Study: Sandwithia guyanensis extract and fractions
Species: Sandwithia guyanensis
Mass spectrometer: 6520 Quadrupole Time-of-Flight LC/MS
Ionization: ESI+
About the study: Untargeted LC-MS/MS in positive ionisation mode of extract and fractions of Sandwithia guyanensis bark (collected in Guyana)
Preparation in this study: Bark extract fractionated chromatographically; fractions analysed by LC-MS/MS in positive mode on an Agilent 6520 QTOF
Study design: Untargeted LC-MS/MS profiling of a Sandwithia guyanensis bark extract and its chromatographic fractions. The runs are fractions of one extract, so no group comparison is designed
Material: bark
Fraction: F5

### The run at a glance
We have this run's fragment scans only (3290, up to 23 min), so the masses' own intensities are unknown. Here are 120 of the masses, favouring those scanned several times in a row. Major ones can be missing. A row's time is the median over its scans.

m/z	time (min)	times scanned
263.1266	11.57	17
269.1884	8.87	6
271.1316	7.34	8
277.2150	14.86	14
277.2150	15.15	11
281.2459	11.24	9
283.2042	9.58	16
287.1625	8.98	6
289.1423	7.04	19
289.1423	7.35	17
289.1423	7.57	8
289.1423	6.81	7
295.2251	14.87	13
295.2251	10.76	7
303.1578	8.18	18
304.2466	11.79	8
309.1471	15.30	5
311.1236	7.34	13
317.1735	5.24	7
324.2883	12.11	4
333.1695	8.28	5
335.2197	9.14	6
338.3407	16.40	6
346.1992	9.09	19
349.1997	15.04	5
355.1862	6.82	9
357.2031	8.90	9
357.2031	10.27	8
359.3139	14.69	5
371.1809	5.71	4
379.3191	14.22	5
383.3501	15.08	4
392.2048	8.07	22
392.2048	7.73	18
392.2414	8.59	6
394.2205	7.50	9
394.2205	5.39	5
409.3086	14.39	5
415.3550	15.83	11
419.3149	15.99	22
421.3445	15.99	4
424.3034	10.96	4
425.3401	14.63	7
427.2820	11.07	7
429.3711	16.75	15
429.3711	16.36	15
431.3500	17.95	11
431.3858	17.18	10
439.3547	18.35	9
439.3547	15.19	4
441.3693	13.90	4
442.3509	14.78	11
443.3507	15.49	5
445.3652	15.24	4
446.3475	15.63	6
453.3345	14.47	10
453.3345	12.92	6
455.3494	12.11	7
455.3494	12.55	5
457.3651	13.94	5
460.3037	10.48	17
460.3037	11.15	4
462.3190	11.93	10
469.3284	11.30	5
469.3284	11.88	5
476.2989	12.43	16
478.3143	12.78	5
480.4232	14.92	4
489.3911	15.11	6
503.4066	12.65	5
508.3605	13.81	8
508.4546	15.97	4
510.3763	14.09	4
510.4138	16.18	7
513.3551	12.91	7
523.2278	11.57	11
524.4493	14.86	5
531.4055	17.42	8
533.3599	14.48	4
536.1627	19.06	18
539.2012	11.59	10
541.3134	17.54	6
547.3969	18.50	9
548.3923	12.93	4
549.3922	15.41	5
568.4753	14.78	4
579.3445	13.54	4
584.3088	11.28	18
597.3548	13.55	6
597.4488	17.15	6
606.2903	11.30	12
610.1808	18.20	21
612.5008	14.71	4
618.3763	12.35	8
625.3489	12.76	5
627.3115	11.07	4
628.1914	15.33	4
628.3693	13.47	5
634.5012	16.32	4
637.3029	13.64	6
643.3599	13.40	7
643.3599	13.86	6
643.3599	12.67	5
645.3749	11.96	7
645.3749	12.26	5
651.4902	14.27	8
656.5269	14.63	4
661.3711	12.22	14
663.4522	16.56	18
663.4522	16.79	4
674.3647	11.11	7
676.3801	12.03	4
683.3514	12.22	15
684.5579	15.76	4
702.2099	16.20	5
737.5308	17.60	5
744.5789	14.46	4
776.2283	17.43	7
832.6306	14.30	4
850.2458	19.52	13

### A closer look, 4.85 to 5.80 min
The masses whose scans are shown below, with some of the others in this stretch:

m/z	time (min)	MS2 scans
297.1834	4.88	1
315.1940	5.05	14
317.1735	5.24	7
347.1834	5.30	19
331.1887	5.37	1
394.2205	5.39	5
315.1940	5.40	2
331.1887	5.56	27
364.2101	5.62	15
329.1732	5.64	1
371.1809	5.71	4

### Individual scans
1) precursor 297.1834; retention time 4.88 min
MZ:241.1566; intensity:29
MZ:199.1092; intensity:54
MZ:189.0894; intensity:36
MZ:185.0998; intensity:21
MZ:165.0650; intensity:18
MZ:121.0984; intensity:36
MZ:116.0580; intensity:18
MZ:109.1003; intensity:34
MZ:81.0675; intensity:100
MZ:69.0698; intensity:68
Ion formula probably C20H25O2+. Another ion of the same compound would help confirm this. Some main peaks are unassigned, so the spectrum may be mixed.

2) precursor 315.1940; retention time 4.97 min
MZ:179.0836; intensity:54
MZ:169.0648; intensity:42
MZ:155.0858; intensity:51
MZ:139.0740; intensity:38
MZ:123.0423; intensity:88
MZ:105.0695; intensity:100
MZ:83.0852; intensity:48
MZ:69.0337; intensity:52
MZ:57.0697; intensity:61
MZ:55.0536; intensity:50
The ion is C20H27O3+. (p = 0.93).
Assigned peaks: 55.0536 C4H7+ | 57.0697 C4H9+ | 69.0337 C4H5O+ | 83.0852 C6H11+ | 105.0695 C8H9+ | 155.0858 C12H11+ | 169.0648 C12H9O+

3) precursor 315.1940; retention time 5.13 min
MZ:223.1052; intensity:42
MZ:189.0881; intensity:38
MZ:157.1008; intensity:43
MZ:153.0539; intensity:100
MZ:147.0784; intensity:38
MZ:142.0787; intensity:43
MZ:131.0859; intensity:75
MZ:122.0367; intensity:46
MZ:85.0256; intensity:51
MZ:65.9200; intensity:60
The ion is C20H27O3+. (p = 0.97).
Assigned peaks: 122.0367 C7H6O2+• | 131.0859 C10H11+ | 142.0787 C11H10+• | 153.0539 C8H9O3+ | 157.1008 C12H13+

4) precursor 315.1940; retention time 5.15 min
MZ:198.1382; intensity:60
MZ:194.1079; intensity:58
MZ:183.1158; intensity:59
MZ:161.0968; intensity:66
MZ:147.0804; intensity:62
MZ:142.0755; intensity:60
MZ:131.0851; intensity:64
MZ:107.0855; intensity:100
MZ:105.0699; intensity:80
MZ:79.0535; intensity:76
The ion is C20H27O3+. (p = 0.98).
Assigned peaks: 79.0535 C6H7+ | 105.0699 C8H9+ | 107.0855 C8H11+ | 131.0851 C10H11+ | 147.0804 C10H11O+ | 161.0968 C11H13O+
Ranked candidates for C20H26O3 [M+H]+: 0.18 C#CC1(O)CCC2C3CCC4=CC(=O)CCC4(O)C3CCC21C | 0.82 something else

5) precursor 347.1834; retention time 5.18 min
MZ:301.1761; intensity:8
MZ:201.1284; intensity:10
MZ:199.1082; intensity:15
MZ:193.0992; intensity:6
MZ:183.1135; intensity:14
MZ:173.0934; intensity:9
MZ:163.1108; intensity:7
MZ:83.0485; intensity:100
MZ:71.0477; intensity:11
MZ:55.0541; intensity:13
The ion is C20H27O5+. (p = 0.99). Likely class: Prenol lipids.
Assigned peaks: 55.0541 C4H7+ | 83.0485 C5H7O+ | 163.1108 C11H15O+ | 201.1284 C14H17O+

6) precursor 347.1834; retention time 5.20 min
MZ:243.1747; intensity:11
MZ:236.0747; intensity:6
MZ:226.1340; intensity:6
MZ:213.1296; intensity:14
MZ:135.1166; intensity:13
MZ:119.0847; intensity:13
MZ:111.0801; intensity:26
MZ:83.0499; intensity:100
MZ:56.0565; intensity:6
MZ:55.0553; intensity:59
The ion is C20H27O5+. (p = 0.94).
Assigned peaks: 83.0499 C5H7O+ | 111.0801 C7H11O+ | 119.0847 C9H11+ | 135.1166 C10H15+ | 243.1747 C17H23O+

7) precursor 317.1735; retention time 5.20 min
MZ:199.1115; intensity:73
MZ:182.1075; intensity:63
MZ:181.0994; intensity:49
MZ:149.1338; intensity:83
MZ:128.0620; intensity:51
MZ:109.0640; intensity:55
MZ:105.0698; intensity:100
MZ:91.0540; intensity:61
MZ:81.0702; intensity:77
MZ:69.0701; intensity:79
The ion is C19H25O4+. (p = 0.94).
Assigned peaks: 69.0701 C5H9+ | 81.0702 C6H9+ | 91.0540 C7H7+ | 105.0698 C8H9+ | 109.0640 C7H9O+ | 128.0620 C10H8+• | 199.1115 C14H15O+

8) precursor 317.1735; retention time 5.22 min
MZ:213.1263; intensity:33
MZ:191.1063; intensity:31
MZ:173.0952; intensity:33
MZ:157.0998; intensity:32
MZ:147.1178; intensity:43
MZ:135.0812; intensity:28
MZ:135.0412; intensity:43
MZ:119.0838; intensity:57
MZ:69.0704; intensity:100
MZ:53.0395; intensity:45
The ion is C19H25O4+.

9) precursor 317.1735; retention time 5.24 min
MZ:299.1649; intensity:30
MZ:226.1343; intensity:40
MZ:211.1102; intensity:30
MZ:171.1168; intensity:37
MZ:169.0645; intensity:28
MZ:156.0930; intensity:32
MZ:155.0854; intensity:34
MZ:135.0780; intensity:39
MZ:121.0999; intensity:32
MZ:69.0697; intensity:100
The ion is C19H25O4+. (p = 0.94).
Assigned peaks: 69.0697 C5H9+ | 155.0854 C12H11+ | 156.0930 C12H12+• | 169.0645 C12H9O+ | 171.1168 C13H15+ | 226.1343 C16H18O+• | 299.1649 C19H23O3+
Ranked candidates for C19H24O4 [M+H]+: 0.13 Nagilactone f, CC(C)C1OC(=O)C=C2C1=CC1OC(=O)C3(C)CCCC2(C)C13 | 0.06 Antrocinnamomin D, CC(C)=CCOc1ccc(C2=C(CC(C)C)C(O)OC2=O)cc1 | 0.81 something else

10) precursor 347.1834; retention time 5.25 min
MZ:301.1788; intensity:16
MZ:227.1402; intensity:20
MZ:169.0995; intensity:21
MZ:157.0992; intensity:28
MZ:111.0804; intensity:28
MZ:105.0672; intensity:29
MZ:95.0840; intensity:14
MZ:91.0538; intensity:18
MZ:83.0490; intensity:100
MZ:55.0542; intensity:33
The ion is C20H27O5+. (p = 0.98).
Assigned peaks: 55.0542 C4H7+ | 83.0490 C5H7O+ | 91.0538 C7H7+ | 111.0804 C7H11O+ | 301.1788 C19H25O3+
Ranked candidates for C20H28O6 [M+H-H2O]+: 0.08 CC(C)=CC(=O)OC1C2C(CC(C)C3C(O)CC(=O)C13C)OC(=O)C2C | 0.06 C=C1C(=O)OC2CC(COC(=O)C(C)=CC)CCC=C(CO)CC(O)C12 | 0.86 something else

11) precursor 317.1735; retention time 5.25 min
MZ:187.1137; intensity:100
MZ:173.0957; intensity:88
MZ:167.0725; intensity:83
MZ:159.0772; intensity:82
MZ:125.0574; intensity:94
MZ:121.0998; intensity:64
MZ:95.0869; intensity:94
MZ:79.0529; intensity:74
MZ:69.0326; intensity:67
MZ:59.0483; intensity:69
Ion formula probably C19H25O4+.

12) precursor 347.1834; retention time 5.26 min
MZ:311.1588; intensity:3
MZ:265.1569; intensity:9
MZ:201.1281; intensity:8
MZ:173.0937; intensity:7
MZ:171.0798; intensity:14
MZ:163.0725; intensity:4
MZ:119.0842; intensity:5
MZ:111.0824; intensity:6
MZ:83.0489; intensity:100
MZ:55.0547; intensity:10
The ion is C20H27O5+. (p = 0.94).
Assigned peaks: 55.0547 C4H7+ | 83.0489 C5H7O+ | 171.0798 C12H11O+ | 201.1281 C14H17O+

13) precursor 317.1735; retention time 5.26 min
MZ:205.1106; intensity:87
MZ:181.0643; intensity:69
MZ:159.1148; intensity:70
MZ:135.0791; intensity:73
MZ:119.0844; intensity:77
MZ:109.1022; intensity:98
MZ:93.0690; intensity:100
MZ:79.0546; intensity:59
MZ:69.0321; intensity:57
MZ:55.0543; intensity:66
Ion formula probably C19H25O4+.

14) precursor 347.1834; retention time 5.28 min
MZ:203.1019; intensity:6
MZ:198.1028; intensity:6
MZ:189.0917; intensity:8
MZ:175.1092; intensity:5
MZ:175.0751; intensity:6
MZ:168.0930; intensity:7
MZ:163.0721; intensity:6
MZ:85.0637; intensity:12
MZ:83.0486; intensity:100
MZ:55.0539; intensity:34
Ion C20H27O5+, likely [M+H]+ of C20H26O5; structure open. (p = 0.75).
Assigned peaks: 55.0539 C4H7+ | 83.0486 C5H7O+ | 175.0751 C11H11O2+ | 189.0917 C12H13O2+

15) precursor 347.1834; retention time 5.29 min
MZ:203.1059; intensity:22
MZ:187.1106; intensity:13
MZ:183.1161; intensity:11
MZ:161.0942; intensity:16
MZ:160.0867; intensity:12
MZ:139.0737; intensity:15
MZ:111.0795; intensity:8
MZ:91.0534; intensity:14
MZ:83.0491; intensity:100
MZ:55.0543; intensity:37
Ion C20H27O5+, likely [M+H]+ of C20H26O5; structure open. (p = 0.76). Likely class: Prenol lipids.
Assigned peaks: 55.0543 C4H7+ | 83.0491 C5H7O+ | 91.0534 C7H7+ | 111.0795 C7H11O+ | 183.1161 C14H15+ | 203.1059 C13H15O2+

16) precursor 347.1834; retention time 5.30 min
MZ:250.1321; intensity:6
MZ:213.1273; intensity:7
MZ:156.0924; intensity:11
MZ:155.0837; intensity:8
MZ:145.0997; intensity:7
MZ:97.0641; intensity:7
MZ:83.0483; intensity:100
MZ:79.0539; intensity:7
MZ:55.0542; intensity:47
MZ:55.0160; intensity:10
Ion C20H27O5+, likely [M+H]+ of C20H26O5; structure open. (p = 0.78). Likely class: Prenol lipids.
Assigned peaks: 55.0542 C4H7+ | 79.0539 C6H7+ | 83.0483 C5H7O+ | 97.0641 C6H9O+ | 213.1273 C15H17O+

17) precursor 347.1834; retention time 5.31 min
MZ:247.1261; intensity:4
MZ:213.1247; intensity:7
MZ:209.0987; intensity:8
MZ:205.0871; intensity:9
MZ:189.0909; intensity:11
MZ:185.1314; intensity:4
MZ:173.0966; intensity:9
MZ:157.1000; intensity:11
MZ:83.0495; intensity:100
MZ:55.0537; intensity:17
The ion is C20H27O5+. (p = 0.97).
Assigned peaks: 55.0537 C4H7+ | 83.0495 C5H7O+ | 173.0966 C12H13O+ | 189.0909 C12H13O2+

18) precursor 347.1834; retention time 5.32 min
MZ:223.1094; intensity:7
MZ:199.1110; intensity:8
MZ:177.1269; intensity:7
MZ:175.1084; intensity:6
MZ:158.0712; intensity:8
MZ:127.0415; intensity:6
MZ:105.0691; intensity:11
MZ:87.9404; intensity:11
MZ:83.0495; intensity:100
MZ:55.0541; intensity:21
The ion is C20H27O5+. (p = 0.98).
Assigned peaks: 55.0541 C4H7+ | 83.0495 C5H7O+ | 105.0691 C8H9+ | 177.1269 C12H17O+ | 199.1110 C14H15O+

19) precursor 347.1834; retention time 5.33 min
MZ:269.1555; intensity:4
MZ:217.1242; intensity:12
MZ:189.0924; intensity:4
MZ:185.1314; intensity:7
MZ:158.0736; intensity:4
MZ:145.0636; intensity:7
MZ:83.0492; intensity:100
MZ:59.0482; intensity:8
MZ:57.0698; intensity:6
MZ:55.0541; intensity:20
Ion C20H27O5+, likely [M+H]+ of C20H26O5; structure open. (p = 0.77).
Assigned peaks: 55.0541 C4H7+ | 57.0698 C4H9+ | 59.0482 C3H7O+ | 83.0492 C5H7O+

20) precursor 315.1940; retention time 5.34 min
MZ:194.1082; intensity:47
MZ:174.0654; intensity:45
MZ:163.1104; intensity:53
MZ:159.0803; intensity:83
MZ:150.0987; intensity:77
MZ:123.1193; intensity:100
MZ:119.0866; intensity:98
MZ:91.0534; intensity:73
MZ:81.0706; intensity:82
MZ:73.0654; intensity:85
The ion is C20H27O3+.

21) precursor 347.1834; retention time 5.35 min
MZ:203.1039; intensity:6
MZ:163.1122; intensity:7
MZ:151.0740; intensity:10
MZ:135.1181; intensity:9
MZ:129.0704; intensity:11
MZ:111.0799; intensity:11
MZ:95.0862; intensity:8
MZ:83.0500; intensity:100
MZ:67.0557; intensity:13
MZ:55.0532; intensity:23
The ion is C20H27O5+. (p = 0.97). Likely class: Prenol lipids.
Assigned peaks: 83.0500 C5H7O+ | 95.0862 C7H11+ | 111.0799 C7H11O+ | 129.0704 C10H9+ | 163.1122 C11H15O+

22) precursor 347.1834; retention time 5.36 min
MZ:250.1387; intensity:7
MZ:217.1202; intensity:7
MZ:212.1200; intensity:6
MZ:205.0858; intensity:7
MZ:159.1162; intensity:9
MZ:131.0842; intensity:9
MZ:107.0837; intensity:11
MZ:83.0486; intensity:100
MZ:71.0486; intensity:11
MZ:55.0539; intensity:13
The ion is C20H27O5+. (p = 1.00). Likely class: Prenol lipids.
Assigned peaks: 55.0539 C4H7+ | 71.0486 C4H7O+ | 83.0486 C5H7O+ | 159.1162 C12H15+ | 205.0858 C12H13O3+

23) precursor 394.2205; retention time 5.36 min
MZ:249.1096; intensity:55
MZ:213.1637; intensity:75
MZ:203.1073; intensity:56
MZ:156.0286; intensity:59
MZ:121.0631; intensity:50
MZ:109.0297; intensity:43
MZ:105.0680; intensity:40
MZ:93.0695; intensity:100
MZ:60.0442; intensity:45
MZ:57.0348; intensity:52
Ion formula probably C21H32NO6+.

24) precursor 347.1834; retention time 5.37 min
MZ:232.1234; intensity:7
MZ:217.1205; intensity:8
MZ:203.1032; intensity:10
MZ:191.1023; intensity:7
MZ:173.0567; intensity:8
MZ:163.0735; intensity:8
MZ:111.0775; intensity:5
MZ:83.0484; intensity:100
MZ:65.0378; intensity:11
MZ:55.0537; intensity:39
Ion C20H27O5+, likely [M+H]+ of C20H26O5; structure open. (p = 0.78).
Assigned peaks: 55.0537 C4H7+ | 65.0378 C5H5+ | 83.0484 C5H7O+

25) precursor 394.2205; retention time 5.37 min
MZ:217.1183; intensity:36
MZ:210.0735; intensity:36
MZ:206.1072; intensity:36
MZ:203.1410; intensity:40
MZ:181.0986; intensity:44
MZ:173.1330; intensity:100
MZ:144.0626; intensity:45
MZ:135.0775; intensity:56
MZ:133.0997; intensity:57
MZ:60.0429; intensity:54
Ion formula probably C21H32NO6+. This scan alone may not settle the call. Some main peaks are unassigned, so the spectrum may be mixed.

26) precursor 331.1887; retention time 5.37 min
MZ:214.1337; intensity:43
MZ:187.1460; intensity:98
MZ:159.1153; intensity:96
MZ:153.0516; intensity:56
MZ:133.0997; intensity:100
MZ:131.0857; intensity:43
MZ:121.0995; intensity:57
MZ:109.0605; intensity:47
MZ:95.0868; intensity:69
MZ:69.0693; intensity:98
The ion is C20H27O4+. Some main peaks are unassigned, so the spectrum may be mixed.

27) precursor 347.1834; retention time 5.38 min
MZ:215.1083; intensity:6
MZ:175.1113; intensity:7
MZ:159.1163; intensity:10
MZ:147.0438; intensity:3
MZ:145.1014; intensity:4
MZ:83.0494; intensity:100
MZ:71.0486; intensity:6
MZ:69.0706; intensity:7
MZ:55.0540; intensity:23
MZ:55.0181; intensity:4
Ion C20H27O5+, likely [M+H]+ of C20H26O5; structure open. (p = 0.71).
Assigned peaks: 55.0540 C4H7+ | 69.0706 C5H9+ | 71.0486 C4H7O+ | 83.0494 C5H7O+ | 145.1014 C11H13+ | 159.1163 C12H15+ | 175.1113 C12H15O+

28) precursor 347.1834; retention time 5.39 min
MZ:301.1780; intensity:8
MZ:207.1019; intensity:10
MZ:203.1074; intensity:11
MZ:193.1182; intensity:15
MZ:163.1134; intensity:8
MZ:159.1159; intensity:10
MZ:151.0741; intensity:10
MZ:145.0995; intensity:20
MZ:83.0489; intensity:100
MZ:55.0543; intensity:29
The ion is C20H27O5+. (p = 0.99).
Assigned peaks: 55.0543 C4H7+ | 83.0489 C5H7O+ | 203.1074 C13H15O2+ | 207.1019 C12H15O3+
Ranked candidates for C20H28O6 [M+H-H2O]+: 0.11 CC(C)=CC(=O)OC1C2C(CC(C)C3C(O)CC(=O)C13C)OC(=O)C2C | 0.89 something else

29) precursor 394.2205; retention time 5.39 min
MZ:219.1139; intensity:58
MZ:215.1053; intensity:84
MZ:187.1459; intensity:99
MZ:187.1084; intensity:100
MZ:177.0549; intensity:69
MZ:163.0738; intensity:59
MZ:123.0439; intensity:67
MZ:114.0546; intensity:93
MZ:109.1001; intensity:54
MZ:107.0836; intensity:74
Ion formula probably C21H32NO6+.

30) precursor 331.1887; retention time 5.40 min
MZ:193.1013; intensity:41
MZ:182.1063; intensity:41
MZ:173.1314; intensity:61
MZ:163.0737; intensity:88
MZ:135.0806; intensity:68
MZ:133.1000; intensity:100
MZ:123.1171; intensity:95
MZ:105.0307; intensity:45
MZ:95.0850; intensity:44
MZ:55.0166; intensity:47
Ion C20H27O4+, likely [M+H]+ of C20H26O4; structure open.

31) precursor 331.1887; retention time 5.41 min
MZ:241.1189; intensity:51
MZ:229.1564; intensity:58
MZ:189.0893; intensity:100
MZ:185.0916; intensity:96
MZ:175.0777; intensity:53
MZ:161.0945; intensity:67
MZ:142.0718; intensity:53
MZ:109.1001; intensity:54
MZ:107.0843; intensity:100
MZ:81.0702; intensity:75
Ion C20H27O4+, likely [M+H]+ of C20H26O4; structure open.

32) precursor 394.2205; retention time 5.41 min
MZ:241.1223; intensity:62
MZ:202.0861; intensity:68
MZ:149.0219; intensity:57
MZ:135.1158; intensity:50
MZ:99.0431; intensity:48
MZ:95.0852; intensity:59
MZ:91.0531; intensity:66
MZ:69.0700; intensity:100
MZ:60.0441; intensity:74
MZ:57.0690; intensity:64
Ion formula probably C21H32NO6+. This scan alone may not settle the call. (p = 0.85).
Assigned peaks: 57.0690 C4H9+ | 69.0700 C5H9+ | 95.0852 C7H11+ | 202.0861 C12H12NO2+

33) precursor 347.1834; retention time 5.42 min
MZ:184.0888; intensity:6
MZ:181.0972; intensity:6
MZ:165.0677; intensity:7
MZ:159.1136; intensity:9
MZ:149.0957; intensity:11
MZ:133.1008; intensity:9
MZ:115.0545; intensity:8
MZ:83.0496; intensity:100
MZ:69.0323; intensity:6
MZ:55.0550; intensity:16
The ion is C20H27O5+. (p = 0.98).
Assigned peaks: 55.0550 C4H7+ | 83.0496 C5H7O+ | 115.0545 C9H7+ | 133.1008 C10H13+ | 149.0957 C10H13O+

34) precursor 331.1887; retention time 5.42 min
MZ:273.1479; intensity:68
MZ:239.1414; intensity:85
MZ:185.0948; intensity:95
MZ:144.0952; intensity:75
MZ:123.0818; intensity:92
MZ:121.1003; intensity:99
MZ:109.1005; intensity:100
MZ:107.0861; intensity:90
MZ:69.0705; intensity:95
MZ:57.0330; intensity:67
Ion C20H27O4+, likely [M+H]+ of C20H26O4; structure open.

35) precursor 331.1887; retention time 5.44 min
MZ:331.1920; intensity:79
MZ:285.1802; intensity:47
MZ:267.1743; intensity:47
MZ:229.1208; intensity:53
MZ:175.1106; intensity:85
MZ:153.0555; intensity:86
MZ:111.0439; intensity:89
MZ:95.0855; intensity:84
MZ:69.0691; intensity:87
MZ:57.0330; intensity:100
The ion is C20H27O4+. (p = 0.99).
Assigned peaks: 57.0330 C3H5O+ | 69.0691 C5H9+ | 95.0855 C7H11+ | 111.0439 C6H7O2+ | 153.0555 C8H9O3+ | 267.1743 C19H23O+ | 331.1920 C20H27O4+ (precursor)

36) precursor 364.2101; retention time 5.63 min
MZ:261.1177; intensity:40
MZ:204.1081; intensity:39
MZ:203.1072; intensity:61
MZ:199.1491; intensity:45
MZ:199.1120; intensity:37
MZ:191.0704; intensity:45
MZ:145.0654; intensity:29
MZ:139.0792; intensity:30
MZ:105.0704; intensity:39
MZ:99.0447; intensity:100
The ion is C20H30NO5+. (p = 0.97).
Assigned peaks: 99.0447 C5H7O2+ | 105.0704 C8H9+ | 145.0654 C10H9O+ | 191.0704 C11H11O3+ | 199.1120 C14H15O+ | 199.1491 C15H19+ | 203.1072 C13H15O2+

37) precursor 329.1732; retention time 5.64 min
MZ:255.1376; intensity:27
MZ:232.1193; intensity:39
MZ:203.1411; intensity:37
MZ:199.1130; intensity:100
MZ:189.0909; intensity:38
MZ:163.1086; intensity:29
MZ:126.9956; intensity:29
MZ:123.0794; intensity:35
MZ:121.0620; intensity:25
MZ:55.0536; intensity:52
Ion formula probably C20H25O4+.

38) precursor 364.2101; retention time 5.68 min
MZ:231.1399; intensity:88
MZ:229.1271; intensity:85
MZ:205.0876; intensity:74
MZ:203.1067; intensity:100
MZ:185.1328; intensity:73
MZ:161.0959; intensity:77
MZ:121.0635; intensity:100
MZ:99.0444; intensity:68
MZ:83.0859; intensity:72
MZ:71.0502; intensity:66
The ion is C20H30NO5+. (p = 0.90).
Assigned peaks: 83.0859 C6H11+ | 99.0444 C5H7O2+ | 161.0959 C11H13O+ | 185.1328 C14H17+ | 203.1067 C13H15O2+

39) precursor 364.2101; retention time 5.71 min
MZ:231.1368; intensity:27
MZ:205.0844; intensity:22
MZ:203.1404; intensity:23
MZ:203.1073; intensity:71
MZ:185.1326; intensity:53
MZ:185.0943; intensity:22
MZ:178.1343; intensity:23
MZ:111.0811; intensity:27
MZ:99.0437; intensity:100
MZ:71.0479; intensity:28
Ion C20H30NO5+, likely [M+NH4]+ of C20H26O5; structure open.

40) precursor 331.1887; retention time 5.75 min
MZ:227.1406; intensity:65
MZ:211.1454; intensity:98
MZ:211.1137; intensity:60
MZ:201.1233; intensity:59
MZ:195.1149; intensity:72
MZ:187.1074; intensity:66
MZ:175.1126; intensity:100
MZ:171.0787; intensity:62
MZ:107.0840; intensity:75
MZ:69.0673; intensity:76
The ion is C20H27O4+. Some main peaks are unassigned, so the spectrum may be mixed.

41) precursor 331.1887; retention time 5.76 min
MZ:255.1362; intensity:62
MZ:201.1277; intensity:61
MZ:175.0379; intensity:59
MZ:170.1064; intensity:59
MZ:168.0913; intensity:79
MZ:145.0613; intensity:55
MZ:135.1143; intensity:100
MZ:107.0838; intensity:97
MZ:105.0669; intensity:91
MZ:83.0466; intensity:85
Ion formula probably C20H27O4+. Some main peaks are unassigned, so the spectrum may be mixed.

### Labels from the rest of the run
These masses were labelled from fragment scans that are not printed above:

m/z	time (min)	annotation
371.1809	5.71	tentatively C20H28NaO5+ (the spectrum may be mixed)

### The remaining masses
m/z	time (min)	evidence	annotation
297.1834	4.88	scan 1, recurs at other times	tentatively C20H25O2+ (the spectrum may be mixed) (perhaps background, or a peak's tail)
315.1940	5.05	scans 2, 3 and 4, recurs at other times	C20H27O3+ (perhaps background, or a peak's tail)
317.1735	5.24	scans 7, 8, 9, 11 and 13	C19H25O4+
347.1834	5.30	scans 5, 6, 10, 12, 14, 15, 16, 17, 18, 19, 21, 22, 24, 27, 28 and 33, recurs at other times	probably C20H26O5 [M+H]+ (perhaps background, or a peak's tail)
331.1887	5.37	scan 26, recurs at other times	probably C20H27O4+ (the spectrum may be mixed) (perhaps background, or a peak's tail)
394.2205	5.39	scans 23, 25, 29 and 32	tentatively C21H32NO6+
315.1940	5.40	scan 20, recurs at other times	probably C20H27O3+ (perhaps background, or a peak's tail)
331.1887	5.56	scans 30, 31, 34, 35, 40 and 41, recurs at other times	probably C20H26O4 [M+H]+ (perhaps background, or a peak's tail)
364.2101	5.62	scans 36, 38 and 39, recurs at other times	probably C20H26O5 [M+NH4]+ (perhaps background, or a peak's tail)
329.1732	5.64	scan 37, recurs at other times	tentatively C20H25O4+ (perhaps background, or a peak's tail)